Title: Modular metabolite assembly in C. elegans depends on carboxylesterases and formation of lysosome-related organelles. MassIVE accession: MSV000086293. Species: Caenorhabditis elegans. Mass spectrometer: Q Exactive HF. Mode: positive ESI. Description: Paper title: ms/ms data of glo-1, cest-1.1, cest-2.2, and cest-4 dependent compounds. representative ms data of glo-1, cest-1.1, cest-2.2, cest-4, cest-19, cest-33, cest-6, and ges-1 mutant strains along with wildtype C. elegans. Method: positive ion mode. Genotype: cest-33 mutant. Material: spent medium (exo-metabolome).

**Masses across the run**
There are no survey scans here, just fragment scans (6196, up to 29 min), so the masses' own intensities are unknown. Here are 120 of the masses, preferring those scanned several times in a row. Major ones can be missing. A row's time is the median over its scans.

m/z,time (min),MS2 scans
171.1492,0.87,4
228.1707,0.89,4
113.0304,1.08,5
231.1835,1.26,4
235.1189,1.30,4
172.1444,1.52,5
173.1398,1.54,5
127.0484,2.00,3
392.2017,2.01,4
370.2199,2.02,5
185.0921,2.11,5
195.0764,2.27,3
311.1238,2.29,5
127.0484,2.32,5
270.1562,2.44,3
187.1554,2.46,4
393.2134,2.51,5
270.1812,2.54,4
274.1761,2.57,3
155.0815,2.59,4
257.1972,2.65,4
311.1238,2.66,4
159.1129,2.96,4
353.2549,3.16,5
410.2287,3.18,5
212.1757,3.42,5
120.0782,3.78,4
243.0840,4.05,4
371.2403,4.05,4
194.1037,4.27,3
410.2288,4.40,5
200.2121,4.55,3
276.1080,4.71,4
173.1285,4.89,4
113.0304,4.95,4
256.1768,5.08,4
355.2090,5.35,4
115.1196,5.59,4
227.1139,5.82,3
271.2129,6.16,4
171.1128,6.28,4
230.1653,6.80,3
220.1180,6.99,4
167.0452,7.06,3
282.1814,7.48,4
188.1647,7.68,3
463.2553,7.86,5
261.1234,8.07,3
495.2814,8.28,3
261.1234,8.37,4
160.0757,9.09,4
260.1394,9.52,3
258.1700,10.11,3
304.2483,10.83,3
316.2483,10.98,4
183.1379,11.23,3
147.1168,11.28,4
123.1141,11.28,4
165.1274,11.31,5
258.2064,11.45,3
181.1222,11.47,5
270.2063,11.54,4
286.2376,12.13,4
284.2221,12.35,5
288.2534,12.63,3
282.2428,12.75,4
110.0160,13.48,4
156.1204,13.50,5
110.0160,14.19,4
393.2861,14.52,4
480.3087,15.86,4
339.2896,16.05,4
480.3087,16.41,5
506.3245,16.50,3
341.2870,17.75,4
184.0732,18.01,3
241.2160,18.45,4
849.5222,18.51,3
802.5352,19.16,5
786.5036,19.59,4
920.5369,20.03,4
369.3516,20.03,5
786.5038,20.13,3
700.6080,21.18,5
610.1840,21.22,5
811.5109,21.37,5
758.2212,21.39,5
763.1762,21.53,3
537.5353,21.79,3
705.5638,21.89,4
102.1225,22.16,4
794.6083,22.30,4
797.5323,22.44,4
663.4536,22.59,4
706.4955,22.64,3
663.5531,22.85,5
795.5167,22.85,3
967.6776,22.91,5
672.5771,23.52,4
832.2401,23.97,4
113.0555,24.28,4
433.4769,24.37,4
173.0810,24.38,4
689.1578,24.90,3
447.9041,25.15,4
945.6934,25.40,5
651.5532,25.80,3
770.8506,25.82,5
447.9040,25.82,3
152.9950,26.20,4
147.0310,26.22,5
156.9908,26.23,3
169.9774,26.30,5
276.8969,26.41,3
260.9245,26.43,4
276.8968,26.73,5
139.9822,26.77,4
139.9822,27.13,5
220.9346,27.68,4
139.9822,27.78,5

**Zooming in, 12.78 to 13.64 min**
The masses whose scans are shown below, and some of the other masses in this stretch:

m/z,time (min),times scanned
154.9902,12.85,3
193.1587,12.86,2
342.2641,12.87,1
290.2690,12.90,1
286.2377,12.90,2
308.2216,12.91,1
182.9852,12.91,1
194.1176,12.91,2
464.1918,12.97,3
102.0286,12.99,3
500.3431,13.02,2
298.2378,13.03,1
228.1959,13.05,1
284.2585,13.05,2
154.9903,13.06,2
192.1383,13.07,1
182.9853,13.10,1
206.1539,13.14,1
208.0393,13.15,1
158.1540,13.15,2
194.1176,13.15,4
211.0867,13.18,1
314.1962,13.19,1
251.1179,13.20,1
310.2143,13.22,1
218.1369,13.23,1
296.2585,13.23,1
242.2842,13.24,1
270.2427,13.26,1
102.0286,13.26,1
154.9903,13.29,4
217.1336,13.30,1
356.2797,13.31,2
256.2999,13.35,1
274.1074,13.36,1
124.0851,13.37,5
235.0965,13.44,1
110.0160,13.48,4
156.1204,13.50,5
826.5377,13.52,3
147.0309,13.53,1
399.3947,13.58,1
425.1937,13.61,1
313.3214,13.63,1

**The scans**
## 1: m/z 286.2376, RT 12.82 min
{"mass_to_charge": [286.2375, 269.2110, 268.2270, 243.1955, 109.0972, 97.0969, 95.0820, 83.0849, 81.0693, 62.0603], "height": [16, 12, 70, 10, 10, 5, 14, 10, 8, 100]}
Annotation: Likely formula C16H31NO3 ([M+H]+, ion C16H32NO3+). (p = 0.97). Likely class: Organonitrogen compounds.
Fragment ions:
62.0603: C2H8NO+
81.0693: C6H9+
83.0849: C6H11+
243.1955: C14H27O3+ (C2H5N lost)
268.2270: C16H30NO2+ (H2O lost)
269.2110: C16H29O3+ (NH3 lost)
286.2375: C16H32NO3+ precursor

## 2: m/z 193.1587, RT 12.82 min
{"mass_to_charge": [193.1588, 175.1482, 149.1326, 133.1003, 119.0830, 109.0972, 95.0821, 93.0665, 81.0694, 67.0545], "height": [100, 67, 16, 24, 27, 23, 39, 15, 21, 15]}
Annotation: Composition C13H21O+; not identified further. Another ion of the same compound would help confirm this. (p = 0.98).
Fragment ions:
67.0545: C5H7+
81.0694: C6H9+
133.1003: C10H13+ (C3H8O lost)
149.1326: C11H17+ (C2H4O lost)
175.1482: C13H19+ (H2O lost)
193.1588: C13H21O+ precursor

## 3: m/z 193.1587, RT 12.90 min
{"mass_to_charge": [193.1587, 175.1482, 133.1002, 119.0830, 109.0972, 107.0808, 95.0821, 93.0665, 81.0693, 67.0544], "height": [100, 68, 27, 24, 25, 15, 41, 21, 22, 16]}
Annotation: Composition C13H21O+; not identified further. (p = 1.00).
Fragment ions:
67.0544: C5H7+
81.0693: C6H9+
133.1002: C10H13+ (C3H8O lost)
175.1482: C13H19+ (H2O lost)
193.1587: C13H21O+ precursor

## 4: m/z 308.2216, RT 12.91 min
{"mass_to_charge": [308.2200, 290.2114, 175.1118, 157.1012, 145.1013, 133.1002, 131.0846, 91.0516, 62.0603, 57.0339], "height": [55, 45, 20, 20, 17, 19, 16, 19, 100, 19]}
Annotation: Composition C18H30NO3+; not identified further. (p = 1.00).
Fragment ions:
57.0339: C3H5O+
62.0603: C2H8NO+
131.0846: C10H11+
133.1002: C10H13+
145.1013: C11H13+
157.1012: C12H13+
175.1118: C12H15O+
308.2200: C18H30NO3+ precursor

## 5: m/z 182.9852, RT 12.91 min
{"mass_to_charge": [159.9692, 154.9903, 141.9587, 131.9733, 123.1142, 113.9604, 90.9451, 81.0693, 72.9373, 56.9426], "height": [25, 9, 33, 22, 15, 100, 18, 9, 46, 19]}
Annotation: Likely inorganic or metal-containing ion. (p = 0.80)

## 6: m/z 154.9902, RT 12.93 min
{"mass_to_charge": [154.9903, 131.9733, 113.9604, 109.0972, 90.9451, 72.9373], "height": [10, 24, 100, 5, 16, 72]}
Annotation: Likely inorganic or metal-containing ion. (p = 0.80)

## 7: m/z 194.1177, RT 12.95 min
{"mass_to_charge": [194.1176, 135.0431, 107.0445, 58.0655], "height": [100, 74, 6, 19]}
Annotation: Tentatively (4-carboxyphenyl)methyl-trimethylazanium, C[N+](C)(C)Cc1ccc(C(=O)O)cc1 (C11H16NO2, [M]+). (p = 0.58).
Fragment ions:
58.0655: C3H8N+
135.0431: C8H7O2+ (C3H9N lost)
194.1176: C11H16NO2+ precursor
Ranked candidates for C11H16NO2 [M]+:
(4-carboxyphenyl)methyl-trimethylazanium, C[N+](C)(C)Cc1ccc(C(=O)O)cc1 (0.58)
(3-carboxyphenyl)methyl-trimethylazanium, C[N+](C)(C)Cc1cccc(C(=O)O)c1 (0.06)
other (0.36)

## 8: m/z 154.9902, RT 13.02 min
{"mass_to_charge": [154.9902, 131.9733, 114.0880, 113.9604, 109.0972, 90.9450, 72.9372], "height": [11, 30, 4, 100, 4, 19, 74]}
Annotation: Likely inorganic or metal-containing ion. (p = 0.80)

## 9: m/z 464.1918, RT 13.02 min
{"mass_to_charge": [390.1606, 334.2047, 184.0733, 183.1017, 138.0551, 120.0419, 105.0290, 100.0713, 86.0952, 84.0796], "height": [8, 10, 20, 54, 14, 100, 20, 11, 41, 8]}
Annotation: Formula: undetermined. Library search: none.

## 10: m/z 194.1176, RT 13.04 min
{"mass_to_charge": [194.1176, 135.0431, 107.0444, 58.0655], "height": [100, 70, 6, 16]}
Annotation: Tentatively (4-carboxyphenyl)methyl-trimethylazanium, C[N+](C)(C)Cc1ccc(C(=O)O)cc1 (C11H16NO2, [M]+). (p = 0.58).
Fragment ions:
58.0655: C3H8N+
135.0431: C8H7O2+ (C3H9N lost)
194.1176: C11H16NO2+ precursor
Ranked candidates for C11H16NO2 [M]+:
(4-carboxyphenyl)methyl-trimethylazanium, C[N+](C)(C)Cc1ccc(C(=O)O)cc1 (0.58)
(3-carboxyphenyl)methyl-trimethylazanium, C[N+](C)(C)Cc1cccc(C(=O)O)c1 (0.06)
other (0.36)

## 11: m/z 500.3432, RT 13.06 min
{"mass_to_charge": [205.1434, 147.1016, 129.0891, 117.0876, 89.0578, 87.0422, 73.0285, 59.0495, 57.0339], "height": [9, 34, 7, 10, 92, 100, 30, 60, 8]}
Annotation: Ion formula probably C23H50NO10+. This spectrum alone may not be enough to confirm it. Much of the strong signal is not assigned to this ion.

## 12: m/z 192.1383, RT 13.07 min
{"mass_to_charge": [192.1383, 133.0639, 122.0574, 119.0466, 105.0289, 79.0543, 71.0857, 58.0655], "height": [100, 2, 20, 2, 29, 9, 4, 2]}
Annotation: Low-mass fragments fit 133.0639 C9H9O+, 79.0543 C6H7+, 71.0857 C5H11+. Formula: undetermined. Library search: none.

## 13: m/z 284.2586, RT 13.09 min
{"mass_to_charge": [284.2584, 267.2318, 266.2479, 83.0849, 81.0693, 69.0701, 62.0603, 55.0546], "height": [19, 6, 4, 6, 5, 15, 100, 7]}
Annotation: Lipid: NAE 15:1 (C17H33NO2, [M+H]+).
Fragment ions:
55.0546: C4H7+
62.0603: C2H8NO+
69.0701: C5H9+
81.0693: C6H9+
83.0849: C6H11+
267.2318: C17H31O2+ (NH3 lost)
284.2584: C17H34NO2+ precursor

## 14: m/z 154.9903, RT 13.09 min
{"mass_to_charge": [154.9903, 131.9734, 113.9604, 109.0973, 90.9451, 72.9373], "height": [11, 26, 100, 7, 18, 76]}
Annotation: Likely inorganic or metal-containing ion. (p = 0.80)

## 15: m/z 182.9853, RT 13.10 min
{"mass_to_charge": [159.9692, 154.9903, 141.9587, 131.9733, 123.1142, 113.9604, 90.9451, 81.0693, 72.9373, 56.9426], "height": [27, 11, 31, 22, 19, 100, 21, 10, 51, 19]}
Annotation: Likely inorganic or metal-containing ion. (p = 0.80)

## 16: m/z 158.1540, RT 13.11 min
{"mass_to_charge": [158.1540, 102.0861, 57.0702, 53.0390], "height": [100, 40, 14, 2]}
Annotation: Composition C9H20NO+; not identified further. This scan alone may not settle the call.

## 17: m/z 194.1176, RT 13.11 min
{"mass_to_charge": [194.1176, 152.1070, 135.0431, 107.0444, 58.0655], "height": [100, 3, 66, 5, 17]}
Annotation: Tentatively (4-carboxyphenyl)methyl-trimethylazanium, C[N+](C)(C)Cc1ccc(C(=O)O)cc1 (C11H16NO2, [M]+). (p = 0.58).
Fragment ions:
58.0655: C3H8N+
135.0431: C8H7O2+ (C3H9N lost)
152.1070: C9H14NO+ (C2H2O lost)
194.1176: C11H16NO2+ precursor
Ranked candidates for C11H16NO2 [M]+:
(4-carboxyphenyl)methyl-trimethylazanium, C[N+](C)(C)Cc1ccc(C(=O)O)cc1 (0.58)
(3-carboxyphenyl)methyl-trimethylazanium, C[N+](C)(C)Cc1cccc(C(=O)O)c1 (0.06)
other (0.36)

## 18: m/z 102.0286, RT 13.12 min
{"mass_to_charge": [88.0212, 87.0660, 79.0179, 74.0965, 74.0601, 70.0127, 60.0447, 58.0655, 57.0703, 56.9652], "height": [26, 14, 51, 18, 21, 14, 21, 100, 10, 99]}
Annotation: Formula: undetermined. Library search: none.

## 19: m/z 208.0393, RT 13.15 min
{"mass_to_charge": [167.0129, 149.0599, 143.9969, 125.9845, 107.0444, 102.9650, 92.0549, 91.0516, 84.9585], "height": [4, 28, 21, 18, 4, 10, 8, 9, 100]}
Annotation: Likely inorganic or metal-containing ion. (p = 0.80)

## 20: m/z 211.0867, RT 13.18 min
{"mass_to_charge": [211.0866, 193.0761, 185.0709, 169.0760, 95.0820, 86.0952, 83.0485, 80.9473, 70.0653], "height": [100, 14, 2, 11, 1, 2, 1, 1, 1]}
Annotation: [M+H]+ of C13H10N2O, probably 1-acetyl beta carboline, CC(=O)c1nccc2c1[nH]c1ccccc12. (p = 0.73).
Fragment ions:
83.0485: C5H7O+
169.0760: C11H9N2+ (C2H2O lost)
185.0709: C11H9N2O+ (C2H2 lost)
193.0761: C13H9N2+ (H2O lost)
211.0866: C13H11N2O+ precursor
Ranked candidates for C13H10N2O [M+H]+:
1-acetyl beta carboline, CC(=O)c1nccc2c1[nH]c1ccccc12 (0.73)
1-(9H-pyrido[3,4-b]indol-4-yl)ethanone, CC(=O)c1cncc2[nH]c3ccccc3c12 (0.05)
other (0.22)

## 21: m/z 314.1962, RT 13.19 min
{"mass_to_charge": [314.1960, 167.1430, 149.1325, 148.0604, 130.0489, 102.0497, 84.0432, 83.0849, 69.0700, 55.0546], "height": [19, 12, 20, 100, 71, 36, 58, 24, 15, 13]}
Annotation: Composition C16H28NO5+; not identified further. (p = 0.99). Likely class: Carboxylic acids and derivatives.
Fragment ions:
55.0546: C4H7+
69.0700: C5H9+
83.0849: C6H11+
84.0432: C4H6NO+
130.0489: C5H8NO3+
148.0604: C5H10NO4+
149.1325: C11H17+
167.1430: C11H19O+
314.1960: C16H28NO5+ precursor

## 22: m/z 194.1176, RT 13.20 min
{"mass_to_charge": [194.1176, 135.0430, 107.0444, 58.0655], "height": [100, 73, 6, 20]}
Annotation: Tentatively (4-carboxyphenyl)methyl-trimethylazanium, C[N+](C)(C)Cc1ccc(C(=O)O)cc1 (C11H16NO2, [M]+). (p = 0.58).
Fragment ions:
58.0655: C3H8N+
135.0430: C8H7O2+ (C3H9N lost)
194.1176: C11H16NO2+ precursor
Ranked candidates for C11H16NO2 [M]+:
(4-carboxyphenyl)methyl-trimethylazanium, C[N+](C)(C)Cc1ccc(C(=O)O)cc1 (0.58)
(3-carboxyphenyl)methyl-trimethylazanium, C[N+](C)(C)Cc1cccc(C(=O)O)c1 (0.06)
other (0.36)

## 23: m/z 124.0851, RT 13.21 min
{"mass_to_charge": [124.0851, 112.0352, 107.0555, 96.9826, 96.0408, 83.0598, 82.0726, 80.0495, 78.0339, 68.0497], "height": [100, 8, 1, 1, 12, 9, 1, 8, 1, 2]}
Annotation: Low-mass fragments fit 83.0598 C4H7N2+, 80.0495 C5H6N+, 78.0339 C5H4N+, 68.0497 C4H6N+. Formula: undetermined. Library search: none.

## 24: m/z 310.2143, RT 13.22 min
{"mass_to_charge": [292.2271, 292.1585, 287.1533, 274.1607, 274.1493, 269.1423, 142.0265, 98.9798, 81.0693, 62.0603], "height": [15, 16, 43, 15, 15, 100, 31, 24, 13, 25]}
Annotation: Low-mass fragments fit 81.0693 C6H9+, 62.0603 C2H8NO+. Formula: undetermined. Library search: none.

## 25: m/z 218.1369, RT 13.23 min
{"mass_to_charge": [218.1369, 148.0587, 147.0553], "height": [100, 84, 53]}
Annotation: Composition C13H17N2O+; not identified further. What was isolated is the M+1 isotope of that ion.

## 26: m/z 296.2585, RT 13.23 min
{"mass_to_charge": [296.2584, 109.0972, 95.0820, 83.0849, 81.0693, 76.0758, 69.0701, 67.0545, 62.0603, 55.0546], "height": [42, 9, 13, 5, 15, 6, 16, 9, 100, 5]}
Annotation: N-acylethanolamine; NAE 16:2; C18H33NO2; [M+H]+.
Fragment ions:
55.0546: C4H7+
62.0603: C2H8NO+
67.0545: C5H7+
69.0701: C5H9+
76.0758: C3H10NO+
81.0693: C6H9+
83.0849: C6H11+
296.2584: C18H34NO2+ precursor

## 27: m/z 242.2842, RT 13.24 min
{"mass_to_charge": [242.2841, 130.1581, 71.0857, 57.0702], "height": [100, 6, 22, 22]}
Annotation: Composition C16H36N+; not identified further. (p = 1.00). Likely class: Organonitrogen compounds.
Fragment ions:
57.0702: C4H9+
71.0857: C5H11+
130.1581: C8H20N+
242.2841: C16H36N+ precursor

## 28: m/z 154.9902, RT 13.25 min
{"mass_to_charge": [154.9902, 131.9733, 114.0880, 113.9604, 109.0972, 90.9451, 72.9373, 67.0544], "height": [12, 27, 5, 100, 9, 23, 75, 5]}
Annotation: Likely inorganic or metal-containing ion. (p = 0.80)

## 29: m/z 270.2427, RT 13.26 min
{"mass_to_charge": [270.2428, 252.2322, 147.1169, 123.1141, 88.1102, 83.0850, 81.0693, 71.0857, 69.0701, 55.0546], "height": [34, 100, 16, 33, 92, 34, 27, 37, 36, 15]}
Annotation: Composition C16H32NO2+; not identified further. (p = 1.00).
Fragment ions:
55.0546: C4H7+
69.0701: C5H9+
71.0857: C5H11+
81.0693: C6H9+
83.0850: C6H11+
147.1169: C11H15+
252.2322: C16H30NO+ (H2O lost)
270.2428: C16H32NO2+ precursor

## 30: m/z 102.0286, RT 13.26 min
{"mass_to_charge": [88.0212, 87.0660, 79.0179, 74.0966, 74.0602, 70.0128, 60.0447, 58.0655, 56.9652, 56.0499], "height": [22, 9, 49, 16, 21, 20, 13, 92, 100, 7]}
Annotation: Formula: undetermined. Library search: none.

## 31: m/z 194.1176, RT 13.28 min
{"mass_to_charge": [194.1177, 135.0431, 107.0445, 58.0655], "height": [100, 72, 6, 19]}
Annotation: Tentatively (4-carboxyphenyl)methyl-trimethylazanium, C[N+](C)(C)Cc1ccc(C(=O)O)cc1 (C11H16NO2, [M]+). (p = 0.58).
Fragment ions:
58.0655: C3H8N+
135.0431: C8H7O2+ (C3H9N lost)
194.1177: C11H16NO2+ precursor
Ranked candidates for C11H16NO2 [M]+:
(4-carboxyphenyl)methyl-trimethylazanium, C[N+](C)(C)Cc1ccc(C(=O)O)cc1 (0.58)
(3-carboxyphenyl)methyl-trimethylazanium, C[N+](C)(C)Cc1cccc(C(=O)O)c1 (0.06)
other (0.36)

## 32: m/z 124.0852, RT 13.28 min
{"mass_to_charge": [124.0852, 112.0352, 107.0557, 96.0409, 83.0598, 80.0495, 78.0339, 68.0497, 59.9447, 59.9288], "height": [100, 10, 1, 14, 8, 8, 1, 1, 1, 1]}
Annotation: Low-mass fragments fit 83.0598 C4H7N2+, 80.0495 C5H6N+, 78.0339 C5H4N+. Formula: undetermined. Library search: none.

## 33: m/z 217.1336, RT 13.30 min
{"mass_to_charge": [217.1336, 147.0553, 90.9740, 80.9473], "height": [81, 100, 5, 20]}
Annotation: Likely formula C13H16N2O ([M+H]+, ion C13H17N2O+). (p = 0.91).
Fragment ions:
147.0553: C8H7N2O+ (C5H10 lost)
217.1336: C13H17N2O+ precursor
Ranked candidates for C13H16N2O [M+H]+:
3-pentylquinazolin-4-one, CCCCCn1cnc2ccccc2c1=O (0.09)
1-pentylquinazolin-4-one, CCCCCn1cnc(=O)c2ccccc21 (0.05)
other (0.86)

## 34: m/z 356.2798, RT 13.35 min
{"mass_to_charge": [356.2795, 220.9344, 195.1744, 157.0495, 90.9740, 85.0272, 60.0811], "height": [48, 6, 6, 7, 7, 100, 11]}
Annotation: [M+H]+ of CAR 13:1, C20H37NO4 (rule-based lipid annotation).
Fragment ions:
60.0811: C3H10N+
85.0272: C4H5O2+
157.0495: C7H9O4+
195.1744: C13H23O+
356.2795: C20H38NO4+ precursor

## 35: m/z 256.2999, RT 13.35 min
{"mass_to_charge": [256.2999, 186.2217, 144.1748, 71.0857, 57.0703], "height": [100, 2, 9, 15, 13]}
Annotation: Composition C17H38N+; not identified further. (p = 1.00). Likely class: Organonitrogen compounds.
Fragment ions:
57.0703: C4H9+
71.0857: C5H11+
144.1748: C9H22N+
186.2217: C12H28N+ (C5H10 lost)
256.2999: C17H38N+ precursor

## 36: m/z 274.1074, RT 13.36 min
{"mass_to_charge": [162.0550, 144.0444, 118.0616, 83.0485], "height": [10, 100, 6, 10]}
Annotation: Composition C15H16NO4+; not identified further. (p = 1.00). Likely class: Indoles and derivatives.
Fragment ions:
83.0485: C5H7O+
144.0444: C9H6NO+
162.0550: C9H8NO2+

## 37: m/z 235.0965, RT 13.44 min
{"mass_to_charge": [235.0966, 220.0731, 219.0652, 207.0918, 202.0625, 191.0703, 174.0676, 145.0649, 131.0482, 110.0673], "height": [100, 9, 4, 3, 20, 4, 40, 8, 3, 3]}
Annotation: Likely formula C13H14O4 ([M+H]+, ion C13H15O4+). (p = 0.94).
Fragment ions:
131.0482: C9H7O+
145.0649: C10H9O+ (C3H6O3 lost)
174.0676: C11H10O2+•
191.0703: C11H11O3+ (C2H4O lost)
202.0625: C12H10O3+•
219.0652: C12H11O4+ (CH4 lost)
220.0731: C12H12O4+•
235.0966: C13H15O4+ precursor

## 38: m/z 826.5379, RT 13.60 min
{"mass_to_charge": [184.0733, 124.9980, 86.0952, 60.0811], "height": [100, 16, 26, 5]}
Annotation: PC 40:10, C48H76NO8P, [M+H]+; phosphatidylcholine by its class-specific fragments. Sum composition; the individual chains are not resolved.
Fragment ions:
60.0811: C3H10N+
86.0952: C5H12N+
184.0733: C5H15NO4P+

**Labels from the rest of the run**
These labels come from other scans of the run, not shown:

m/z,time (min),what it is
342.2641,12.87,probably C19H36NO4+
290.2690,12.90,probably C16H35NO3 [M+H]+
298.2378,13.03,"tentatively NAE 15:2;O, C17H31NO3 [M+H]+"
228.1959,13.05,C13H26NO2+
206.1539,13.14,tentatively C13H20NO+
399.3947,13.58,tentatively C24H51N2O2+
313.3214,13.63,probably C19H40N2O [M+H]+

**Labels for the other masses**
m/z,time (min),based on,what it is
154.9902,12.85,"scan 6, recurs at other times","probably an inorganic or metal-containing ion (perhaps background, or a peak's tail)"
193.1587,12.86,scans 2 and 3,probably C13H21O+
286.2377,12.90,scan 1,probably C16H31NO3 [M+H]+
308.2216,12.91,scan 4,C18H30NO3+
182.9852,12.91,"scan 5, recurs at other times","probably an inorganic or metal-containing ion (perhaps background, or a peak's tail)"
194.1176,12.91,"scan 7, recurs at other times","tentatively (4-carboxyphenyl)methyl-trimethylazanium, C11H16NO2 [M]+, usually a lab contaminant (perhaps background, or a peak's tail)"
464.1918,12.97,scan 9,unknown
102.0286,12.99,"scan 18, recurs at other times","unknown (perhaps background, or a peak's tail)"
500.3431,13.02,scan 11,tentatively C23H50NO10+ (the spectrum may be mixed)
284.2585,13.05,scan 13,"NAE 15:1, C17H33NO2 [M+H]+"
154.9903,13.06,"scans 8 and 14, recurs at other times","probably an inorganic or metal-containing ion (perhaps background, or a peak's tail)"
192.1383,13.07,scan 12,unknown
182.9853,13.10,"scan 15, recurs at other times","probably an inorganic or metal-containing ion (perhaps background, or a peak's tail)"
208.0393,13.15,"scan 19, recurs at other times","probably an inorganic or metal-containing ion (perhaps background, or a peak's tail)"
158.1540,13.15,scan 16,probably C9H20NO+
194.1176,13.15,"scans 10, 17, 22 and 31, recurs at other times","tentatively (4-carboxyphenyl)methyl-trimethylazanium, C11H16NO2 [M]+, usually a lab contaminant (perhaps background, or a peak's tail)"
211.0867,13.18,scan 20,"likely 1-acetyl beta carboline, C13H10N2O [M+H]+"
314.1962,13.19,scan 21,C16H28NO5+
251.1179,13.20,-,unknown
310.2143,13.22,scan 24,unknown
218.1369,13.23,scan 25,perhaps an isotope peak of C13H17N2O+
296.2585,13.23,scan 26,"NAE 16:2, C18H33NO2 [M+H]+"
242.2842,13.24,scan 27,C16H36N+
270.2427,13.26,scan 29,C16H32NO2+
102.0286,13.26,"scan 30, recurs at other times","unknown (perhaps background, or a peak's tail)"
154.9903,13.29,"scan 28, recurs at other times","probably an inorganic or metal-containing ion (perhaps background, or a peak's tail)"
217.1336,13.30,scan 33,probably C13H16N2O [M+H]+
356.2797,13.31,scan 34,"CAR 13:1, C20H37NO4 [M+H]+"
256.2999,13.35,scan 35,C17H38N+
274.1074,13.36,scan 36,C15H16NO4+
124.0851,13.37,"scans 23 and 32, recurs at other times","unknown (perhaps background, or a peak's tail)"
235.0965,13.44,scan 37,probably C13H14O4 [M+H]+
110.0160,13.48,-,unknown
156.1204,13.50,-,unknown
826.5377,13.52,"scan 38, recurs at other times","PC 40:10, C48H76NO8P [M+H]+ (perhaps background, or a peak's tail)"
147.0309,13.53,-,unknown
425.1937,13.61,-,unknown